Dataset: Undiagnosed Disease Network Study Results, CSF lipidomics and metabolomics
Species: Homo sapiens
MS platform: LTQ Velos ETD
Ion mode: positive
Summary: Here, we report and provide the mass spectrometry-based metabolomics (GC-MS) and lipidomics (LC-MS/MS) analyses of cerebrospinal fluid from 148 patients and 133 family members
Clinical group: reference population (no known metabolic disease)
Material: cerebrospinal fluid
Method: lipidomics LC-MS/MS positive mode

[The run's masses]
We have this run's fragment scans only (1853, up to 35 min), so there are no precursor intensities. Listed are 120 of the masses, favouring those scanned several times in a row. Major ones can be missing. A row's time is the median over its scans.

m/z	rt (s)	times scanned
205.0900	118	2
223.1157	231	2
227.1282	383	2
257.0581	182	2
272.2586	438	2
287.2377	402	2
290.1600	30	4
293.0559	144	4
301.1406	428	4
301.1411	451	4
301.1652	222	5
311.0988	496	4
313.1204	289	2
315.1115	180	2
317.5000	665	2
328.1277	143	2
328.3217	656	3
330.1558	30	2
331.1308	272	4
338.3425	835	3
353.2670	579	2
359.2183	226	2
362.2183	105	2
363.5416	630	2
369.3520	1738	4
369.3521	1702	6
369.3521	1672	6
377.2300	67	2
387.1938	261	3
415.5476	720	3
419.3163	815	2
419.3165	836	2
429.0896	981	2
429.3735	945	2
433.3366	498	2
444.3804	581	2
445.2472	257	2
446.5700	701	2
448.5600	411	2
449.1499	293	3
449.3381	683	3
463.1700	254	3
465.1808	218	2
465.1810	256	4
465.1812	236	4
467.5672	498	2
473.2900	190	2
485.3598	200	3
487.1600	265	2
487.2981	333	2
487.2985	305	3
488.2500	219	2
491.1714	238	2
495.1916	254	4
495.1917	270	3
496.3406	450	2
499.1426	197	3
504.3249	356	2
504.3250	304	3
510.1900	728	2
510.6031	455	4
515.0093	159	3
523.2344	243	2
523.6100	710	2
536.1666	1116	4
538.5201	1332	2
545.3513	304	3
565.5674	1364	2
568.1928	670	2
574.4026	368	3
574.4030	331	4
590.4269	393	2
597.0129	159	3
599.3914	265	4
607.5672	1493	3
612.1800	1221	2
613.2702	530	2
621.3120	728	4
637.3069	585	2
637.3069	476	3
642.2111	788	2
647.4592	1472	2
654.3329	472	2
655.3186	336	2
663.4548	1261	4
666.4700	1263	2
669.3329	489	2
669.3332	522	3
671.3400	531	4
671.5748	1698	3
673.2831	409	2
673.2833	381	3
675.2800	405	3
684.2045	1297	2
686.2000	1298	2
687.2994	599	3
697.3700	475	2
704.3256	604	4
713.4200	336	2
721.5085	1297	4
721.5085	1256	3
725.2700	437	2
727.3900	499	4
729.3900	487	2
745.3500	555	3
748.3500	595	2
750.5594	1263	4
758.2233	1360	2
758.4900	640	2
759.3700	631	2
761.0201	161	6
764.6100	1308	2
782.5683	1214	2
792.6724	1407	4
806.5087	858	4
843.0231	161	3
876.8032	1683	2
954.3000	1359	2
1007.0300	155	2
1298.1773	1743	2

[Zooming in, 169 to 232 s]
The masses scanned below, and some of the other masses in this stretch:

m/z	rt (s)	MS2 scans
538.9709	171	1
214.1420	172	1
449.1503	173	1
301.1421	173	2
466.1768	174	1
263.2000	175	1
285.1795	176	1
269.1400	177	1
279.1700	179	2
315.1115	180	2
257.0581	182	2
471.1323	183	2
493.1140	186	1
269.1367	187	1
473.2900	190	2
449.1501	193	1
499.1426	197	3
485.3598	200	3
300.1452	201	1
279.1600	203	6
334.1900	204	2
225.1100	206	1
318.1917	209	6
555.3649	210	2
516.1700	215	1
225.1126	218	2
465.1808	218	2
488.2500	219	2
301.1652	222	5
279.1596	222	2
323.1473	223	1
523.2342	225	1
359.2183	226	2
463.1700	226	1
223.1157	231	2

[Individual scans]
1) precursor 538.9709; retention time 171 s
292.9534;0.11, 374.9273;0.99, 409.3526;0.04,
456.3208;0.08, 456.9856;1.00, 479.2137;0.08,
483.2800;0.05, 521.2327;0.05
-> Likely inorganic or metal-containing ion. This scan alone may not settle the call.

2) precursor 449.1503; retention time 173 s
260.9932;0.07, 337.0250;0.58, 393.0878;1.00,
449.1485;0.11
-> Losses from the precursor: C4H8 to 393.0878. Formula candidates: C20H25N4O6S+, score 0.10.

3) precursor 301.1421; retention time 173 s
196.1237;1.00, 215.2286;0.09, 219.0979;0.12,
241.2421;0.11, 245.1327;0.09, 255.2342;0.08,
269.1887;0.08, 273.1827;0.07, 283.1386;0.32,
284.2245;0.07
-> Tentative composition C16H22NaO4+. This scan alone may not settle the call.
Structure candidates for C16H22O4 [M+Na]+, most likely first: Dibutyl phthalate, CCCCOC(=O)c1ccccc1C(=O)OCCCC (0.24) | Diisobutyl phthalate, CC(C)COC(=O)c1ccccc1C(=O)OCC(C)C (0.03) | something else (0.73)
Fragment ions: m/z 219.0979 C11H16NaO3+ (C5H6O lost)

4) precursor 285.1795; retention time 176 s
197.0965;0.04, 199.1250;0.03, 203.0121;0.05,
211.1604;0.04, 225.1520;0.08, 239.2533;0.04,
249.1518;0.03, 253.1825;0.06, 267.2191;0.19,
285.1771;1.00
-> Tentative composition C12H26N2NaO4+. Another ion of the same compound would help confirm this.

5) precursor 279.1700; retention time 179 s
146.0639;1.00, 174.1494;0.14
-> Tentative composition C15H23N2O3+. This scan alone may not settle the call. Much of the strong signal is not assigned to this ion.

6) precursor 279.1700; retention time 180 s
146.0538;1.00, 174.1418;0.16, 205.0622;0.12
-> Tentative composition C15H23N2O3+. This scan alone may not settle the call. Much of the strong signal is not assigned to this ion.

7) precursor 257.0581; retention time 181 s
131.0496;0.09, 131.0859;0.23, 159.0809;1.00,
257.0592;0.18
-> Tentative composition C11H14O5P+.
Fragment ions: m/z 131.0496 C9H7O+ (C2H7O4P lost) | m/z 131.0859 C10H11+ (CH3O5P lost) | m/z 159.0809 C11H11O+ (H3PO4 lost) | m/z 257.0592 C11H14O5P+ (precursor)

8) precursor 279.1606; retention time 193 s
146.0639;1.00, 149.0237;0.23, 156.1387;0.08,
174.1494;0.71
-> Tentative composition C16H23O4+. This scan alone may not settle the call. Much of the strong signal is not assigned to this ion.

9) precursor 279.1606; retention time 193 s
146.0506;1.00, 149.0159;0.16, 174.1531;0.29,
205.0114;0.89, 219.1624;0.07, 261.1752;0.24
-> The ion is C16H23O4+. This scan alone may not settle the call. Much of the strong signal is not assigned to this ion.

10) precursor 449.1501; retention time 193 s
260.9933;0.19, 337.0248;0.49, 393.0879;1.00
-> Losses from the precursor: C4H8 to 393.0879. Formula candidates: C16H25N4O11+, score 0.10.

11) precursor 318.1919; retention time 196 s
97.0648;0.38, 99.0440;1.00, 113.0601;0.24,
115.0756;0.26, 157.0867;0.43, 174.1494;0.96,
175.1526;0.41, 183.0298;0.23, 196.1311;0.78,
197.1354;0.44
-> The ion is C15H28NO6+. This scan alone may not settle the call.
Fragment ions: m/z 97.0648 C6H9O+ | m/z 99.0440 C5H7O2+ | m/z 113.0601 C6H9O2+ | m/z 115.0756 C6H11O2+ | m/z 157.0867 C8H13O3+ (C7H15NO3 lost) | m/z 174.1494 C9H20NO2+ (C6H8O4 lost)

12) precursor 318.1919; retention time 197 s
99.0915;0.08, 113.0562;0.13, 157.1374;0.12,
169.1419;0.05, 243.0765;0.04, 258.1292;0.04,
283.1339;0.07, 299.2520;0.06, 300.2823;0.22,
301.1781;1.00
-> The ion is C15H28NO6+. This scan alone may not settle the call. Much of the strong signal is not assigned to this ion.

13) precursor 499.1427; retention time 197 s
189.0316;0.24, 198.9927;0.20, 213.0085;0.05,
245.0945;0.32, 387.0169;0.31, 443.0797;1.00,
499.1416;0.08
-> Losses from the precursor: C4H8 to 443.0797. Formula candidates: C15H32O16P+, score 0.50. If right, neutral C15H31O16P, [M+H]+. Under C15H32O16P+: assigned product ions: 443.0797 C11H24O16P+, 387.0169 C7H16O16P+, 245.0945 C11H18O4P+, 189.0316 C7H10O4P+.

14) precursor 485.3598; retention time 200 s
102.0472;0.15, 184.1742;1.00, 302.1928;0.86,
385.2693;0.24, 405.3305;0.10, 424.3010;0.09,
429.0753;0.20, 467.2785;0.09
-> Tentative composition C26H49N2O6+. This scan alone may not settle the call. Much of the strong signal is not assigned to this ion.

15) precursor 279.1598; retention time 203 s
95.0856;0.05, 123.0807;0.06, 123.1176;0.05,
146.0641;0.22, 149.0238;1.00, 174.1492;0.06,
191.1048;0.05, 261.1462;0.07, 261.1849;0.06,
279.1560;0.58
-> Ion C16H23O4+, likely [M+H]+ of C16H22O4; structure open.
Structure candidates for C16H22O4 [M+H]+, most likely first: Octyl hydrogen phthalate, CCCCCCCCOC(=O)c1ccccc1C(=O)O (0.16) | Dibutyl phthalate, CCCCOC(=O)c1ccccc1C(=O)OCCCC (0.07) | Diisobutyl phthalate, CC(C)COC(=O)c1ccccc1C(=O)OCC(C)C (0.05) | MEHP, CCCCC(CC)COC(=O)c1ccccc1C(=O)O (0.03) | something else (0.69)
Fragment ions: m/z 95.0856 C7H11+ (C9H12O4 lost) | m/z 123.0807 C8H11O+ (C8H12O3 lost) | m/z 123.1176 C9H15+ (C7H8O4 lost) | m/z 149.0238 C8H5O3+ (C8H18O lost) | m/z 261.1462 C16H21O3+ (H2O lost)

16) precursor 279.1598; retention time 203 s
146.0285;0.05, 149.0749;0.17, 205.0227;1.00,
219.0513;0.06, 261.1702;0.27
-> The ion is C16H23O4+. This scan alone may not settle the call. Much of the strong signal is not assigned to this ion.

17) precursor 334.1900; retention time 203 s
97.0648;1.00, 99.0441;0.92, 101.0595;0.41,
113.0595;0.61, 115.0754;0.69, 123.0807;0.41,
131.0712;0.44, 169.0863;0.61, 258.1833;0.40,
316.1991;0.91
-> No annotation.

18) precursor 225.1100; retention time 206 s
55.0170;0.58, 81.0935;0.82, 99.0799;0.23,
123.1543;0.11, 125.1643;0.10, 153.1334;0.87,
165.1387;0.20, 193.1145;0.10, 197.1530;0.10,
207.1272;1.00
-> Tentative composition C12H17O4+. This scan alone may not settle the call. Much of the strong signal is not assigned to this ion.

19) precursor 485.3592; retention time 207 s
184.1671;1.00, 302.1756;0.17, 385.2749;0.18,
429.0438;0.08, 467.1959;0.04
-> Tentative composition C26H49N2O6+. This scan alone may not settle the call. Much of the strong signal is not assigned to this ion.

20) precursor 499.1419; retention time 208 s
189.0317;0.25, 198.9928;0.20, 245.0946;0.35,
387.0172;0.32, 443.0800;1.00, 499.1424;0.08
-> Losses from the precursor: C4H8 to 443.0800. Formula candidates: C15H32O16P+, score 0.08.

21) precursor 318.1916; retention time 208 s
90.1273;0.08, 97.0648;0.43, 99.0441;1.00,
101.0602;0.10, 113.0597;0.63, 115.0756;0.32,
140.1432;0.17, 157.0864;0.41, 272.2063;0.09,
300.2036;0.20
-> Ion C15H28NO6+, likely [M+NH4]+ of C15H24O6; structure open.
Fragment ions: m/z 97.0648 C6H9O+ | m/z 99.0441 C5H7O2+ | m/z 101.0602 C5H9O2+ | m/z 113.0597 C6H9O2+ | m/z 115.0756 C6H11O2+ | m/z 157.0864 C8H13O3+ (C7H15NO3 lost)

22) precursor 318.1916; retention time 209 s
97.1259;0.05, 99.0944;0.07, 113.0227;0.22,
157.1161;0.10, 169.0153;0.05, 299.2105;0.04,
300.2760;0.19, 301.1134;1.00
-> The ion is C15H28NO6+. This scan alone may not settle the call. Much of the strong signal is not assigned to this ion.

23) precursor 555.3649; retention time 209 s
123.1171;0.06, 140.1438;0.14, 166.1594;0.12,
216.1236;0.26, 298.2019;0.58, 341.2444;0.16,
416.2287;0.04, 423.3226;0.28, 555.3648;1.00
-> Ion C29H51N2O8+, likely [M+H]+ of C29H50N2O8; structure open. This scan alone may not settle the call.
Fragment ions: m/z 123.1171 C9H15+ | m/z 140.1438 C9H18N+ | m/z 166.1594 C11H20N+ | m/z 216.1236 C10H18NO4+ | m/z 298.2019 C16H28NO4+ | m/z 341.2444 C18H33N2O4+ | m/z 416.2287 C20H34NO8+ (C9H17N lost) | m/z 423.3226 C24H43N2O4+ (C5H8O4 lost) | m/z 555.3648 C29H51N2O8+ (precursor)

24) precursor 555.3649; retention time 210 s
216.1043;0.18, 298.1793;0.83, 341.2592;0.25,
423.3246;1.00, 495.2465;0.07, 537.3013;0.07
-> Ion C29H51N2O8+, likely [M+H]+ of C29H50N2O8; structure open. This scan alone may not settle the call.
Fragment ions: m/z 216.1043 C13H14NO2+ | m/z 298.1793 C19H24NO2+ | m/z 423.3246 C24H43N2O4+ (C5H8O4 lost)

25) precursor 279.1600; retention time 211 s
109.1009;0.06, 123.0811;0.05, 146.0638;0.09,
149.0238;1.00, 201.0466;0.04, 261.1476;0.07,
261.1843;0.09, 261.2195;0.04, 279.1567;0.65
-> Ion C16H23O4+, likely [M+H]+ of C16H22O4; structure open. Class: Benzene and substituted derivatives.
Fragment ions: m/z 109.1009 C8H13+ (C8H10O4 lost) | m/z 123.0811 C8H11O+ (C8H12O3 lost) | m/z 149.0238 C8H5O3+ (C8H18O lost) | m/z 261.1476 C16H21O3+ (H2O lost) | m/z 279.1567 C16H23O4+ (precursor)

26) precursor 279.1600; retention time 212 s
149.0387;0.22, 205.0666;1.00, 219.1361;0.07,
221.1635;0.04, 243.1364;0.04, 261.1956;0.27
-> Tentative composition C16H23O4+. This scan alone may not settle the call. Much of the strong signal is not assigned to this ion.

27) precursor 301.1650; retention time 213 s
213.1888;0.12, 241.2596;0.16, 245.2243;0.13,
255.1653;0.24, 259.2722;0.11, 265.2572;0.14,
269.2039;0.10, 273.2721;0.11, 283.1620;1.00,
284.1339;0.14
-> Tentative composition C15H25O6+. Another ion of the same compound would help confirm this.

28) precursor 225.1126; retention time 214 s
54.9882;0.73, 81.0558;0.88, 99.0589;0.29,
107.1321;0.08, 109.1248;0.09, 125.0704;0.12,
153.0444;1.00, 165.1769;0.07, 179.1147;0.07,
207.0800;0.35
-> Tentative composition C12H17O4+. This scan alone may not settle the call. Much of the strong signal is not assigned to this ion.

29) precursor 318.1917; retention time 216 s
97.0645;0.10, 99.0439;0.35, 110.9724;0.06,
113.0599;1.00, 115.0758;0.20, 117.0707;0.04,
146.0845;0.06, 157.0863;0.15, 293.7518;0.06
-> Tentative composition C15H28NO6+. This scan alone may not settle the call.
Fragment ions: m/z 97.0645 C6H9O+ | m/z 99.0439 C5H7O2+ | m/z 113.0599 C6H9O2+ | m/z 115.0758 C6H11O2+ | m/z 117.0707 C9H9+ | m/z 157.0863 C8H13O3+ (C7H15NO3 lost)

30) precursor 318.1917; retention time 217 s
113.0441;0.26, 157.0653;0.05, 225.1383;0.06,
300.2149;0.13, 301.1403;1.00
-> The ion is C15H28NO6+. This scan alone may not settle the call. Much of the strong signal is not assigned to this ion.

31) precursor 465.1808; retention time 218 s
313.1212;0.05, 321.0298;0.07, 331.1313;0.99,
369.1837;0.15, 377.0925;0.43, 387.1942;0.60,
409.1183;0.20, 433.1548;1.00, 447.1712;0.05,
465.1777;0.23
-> Losses from the precursor: CH4O to 433.1548, C4H8 to 409.1183.

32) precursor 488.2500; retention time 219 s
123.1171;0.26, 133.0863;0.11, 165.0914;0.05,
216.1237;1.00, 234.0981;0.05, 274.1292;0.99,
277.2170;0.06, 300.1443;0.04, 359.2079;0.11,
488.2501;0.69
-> Tentative composition C23H38NO10+.
Fragment ions: m/z 123.1171 C9H15+ | m/z 133.0863 C6H13O3+ | m/z 165.0914 C10H13O2+ | m/z 216.1237 C10H18NO4+ | m/z 234.0981 C9H16NO6+ | m/z 274.1292 C12H20NO6+ | m/z 277.2170 C18H29O2+ | m/z 300.1443 C14H22NO6+ (C9H16O4 lost) | m/z 359.2079 C18H31O7+ (C5H7NO3 lost) | m/z 488.2501 C23H38NO10+ (precursor)

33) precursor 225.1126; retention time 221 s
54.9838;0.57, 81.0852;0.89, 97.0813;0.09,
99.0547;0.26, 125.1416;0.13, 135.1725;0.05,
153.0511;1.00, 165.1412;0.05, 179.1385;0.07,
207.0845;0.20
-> The ion is C12H17O4+. This scan alone may not settle the call. Much of the strong signal is not assigned to this ion.

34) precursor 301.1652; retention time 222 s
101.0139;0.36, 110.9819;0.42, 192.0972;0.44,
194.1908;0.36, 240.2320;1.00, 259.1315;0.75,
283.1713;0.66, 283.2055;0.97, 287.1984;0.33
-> Tentative composition C15H25O6+. Another ion of the same compound would help confirm this.

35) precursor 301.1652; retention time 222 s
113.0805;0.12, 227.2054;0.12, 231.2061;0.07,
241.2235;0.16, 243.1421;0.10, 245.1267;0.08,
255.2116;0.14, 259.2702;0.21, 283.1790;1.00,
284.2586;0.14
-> Tentative composition C15H25O6+. Another ion of the same compound would help confirm this.

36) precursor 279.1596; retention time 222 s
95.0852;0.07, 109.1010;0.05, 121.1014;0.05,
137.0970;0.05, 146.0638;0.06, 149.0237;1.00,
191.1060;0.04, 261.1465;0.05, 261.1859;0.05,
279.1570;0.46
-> Ion C16H23O4+, likely [M+H]+ of C16H22O4; structure open. Class: Benzene and substituted derivatives.
Structure candidates for C16H22O4 [M+H]+, most likely first: Dibutyl phthalate, CCCCOC(=O)c1ccccc1C(=O)OCCCC (0.16) | Diisobutyl phthalate, CC(C)COC(=O)c1ccccc1C(=O)OCC(C)C (0.10) | Octyl hydrogen phthalate, CCCCCCCCOC(=O)c1ccccc1C(=O)O (0.04) | something else (0.70)
Fragment ions: m/z 95.0852 C7H11+ (C9H12O4 lost) | m/z 109.1010 C8H13+ (C8H10O4 lost) | m/z 121.1014 C9H13+ (C7H10O4 lost) | m/z 137.0970 C9H13O+ (C7H10O3 lost) | m/z 149.0237 C8H5O3+ (C8H18O lost) | m/z 191.1060 C12H15O2+ (C4H8O2 lost) | m/z 261.1465 C16H21O3+ (H2O lost) | m/z 279.1570 C16H23O4+ (precursor)

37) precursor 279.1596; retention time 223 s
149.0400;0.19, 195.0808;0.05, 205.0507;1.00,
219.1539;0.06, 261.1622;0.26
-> The ion is C16H23O4+. This scan alone may not settle the call. Much of the strong signal is not assigned to this ion.

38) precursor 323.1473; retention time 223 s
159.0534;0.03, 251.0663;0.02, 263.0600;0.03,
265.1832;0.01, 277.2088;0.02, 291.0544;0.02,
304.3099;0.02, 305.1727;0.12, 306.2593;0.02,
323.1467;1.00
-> The ion is C15H24NaO6+. Another ion of the same compound would help confirm this.

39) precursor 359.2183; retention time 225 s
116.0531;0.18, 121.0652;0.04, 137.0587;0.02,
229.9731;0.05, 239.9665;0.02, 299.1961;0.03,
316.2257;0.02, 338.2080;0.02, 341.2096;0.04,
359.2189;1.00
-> Tentative composition C17H31N2O6+. Another ion of the same compound would help confirm this.

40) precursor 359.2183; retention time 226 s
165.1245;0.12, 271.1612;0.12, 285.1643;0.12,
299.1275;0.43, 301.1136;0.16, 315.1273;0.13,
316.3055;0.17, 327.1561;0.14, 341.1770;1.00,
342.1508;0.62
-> Tentative composition C17H31N2O6+. Another ion of the same compound would help confirm this.

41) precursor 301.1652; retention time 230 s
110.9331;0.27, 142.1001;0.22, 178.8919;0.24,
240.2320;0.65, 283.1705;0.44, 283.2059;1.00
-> Tentative composition C15H25O6+. Another ion of the same compound would help confirm this.

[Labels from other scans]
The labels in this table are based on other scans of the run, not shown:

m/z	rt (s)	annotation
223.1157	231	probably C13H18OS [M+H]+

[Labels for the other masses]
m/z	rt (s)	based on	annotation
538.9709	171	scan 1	probably an inorganic or metal-containing ion
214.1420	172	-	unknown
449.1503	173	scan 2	unknown
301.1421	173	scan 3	tentatively C16H22NaO4+
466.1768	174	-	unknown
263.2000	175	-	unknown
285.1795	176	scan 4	tentatively C12H26N2NaO4+
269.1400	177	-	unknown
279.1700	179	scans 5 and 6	tentatively C15H23N2O3+ (the spectrum may be mixed)
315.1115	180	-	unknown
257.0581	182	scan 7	tentatively C11H14O5P+
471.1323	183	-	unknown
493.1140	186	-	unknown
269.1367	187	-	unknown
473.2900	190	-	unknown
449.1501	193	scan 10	unknown
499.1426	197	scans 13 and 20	unknown
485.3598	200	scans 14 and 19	tentatively C26H49N2O6+ (the spectrum may be mixed)
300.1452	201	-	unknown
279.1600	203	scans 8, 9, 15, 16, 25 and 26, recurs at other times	probably C16H22O4 [M+H]+ (perhaps background, or a peak's tail)
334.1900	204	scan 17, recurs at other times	unknown (perhaps background, or a peak's tail)
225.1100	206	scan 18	tentatively C12H17O4+ (the spectrum may be mixed)
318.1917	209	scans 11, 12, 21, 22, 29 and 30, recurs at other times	probably C15H24O6 [M+NH4]+ (perhaps background, or a peak's tail)
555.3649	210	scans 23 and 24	probably C29H50N2O8 [M+H]+
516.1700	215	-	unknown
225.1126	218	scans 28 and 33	tentatively C12H17O4+ (the spectrum may be mixed)
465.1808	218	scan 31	unknown
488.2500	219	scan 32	tentatively C23H38NO10+
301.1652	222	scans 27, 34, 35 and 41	tentatively C15H25O6+
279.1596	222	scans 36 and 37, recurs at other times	probably C16H22O4 [M+H]+ (perhaps background, or a peak's tail)
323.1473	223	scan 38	probably C15H24NaO6+
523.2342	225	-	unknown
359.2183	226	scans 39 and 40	tentatively C17H31N2O6+
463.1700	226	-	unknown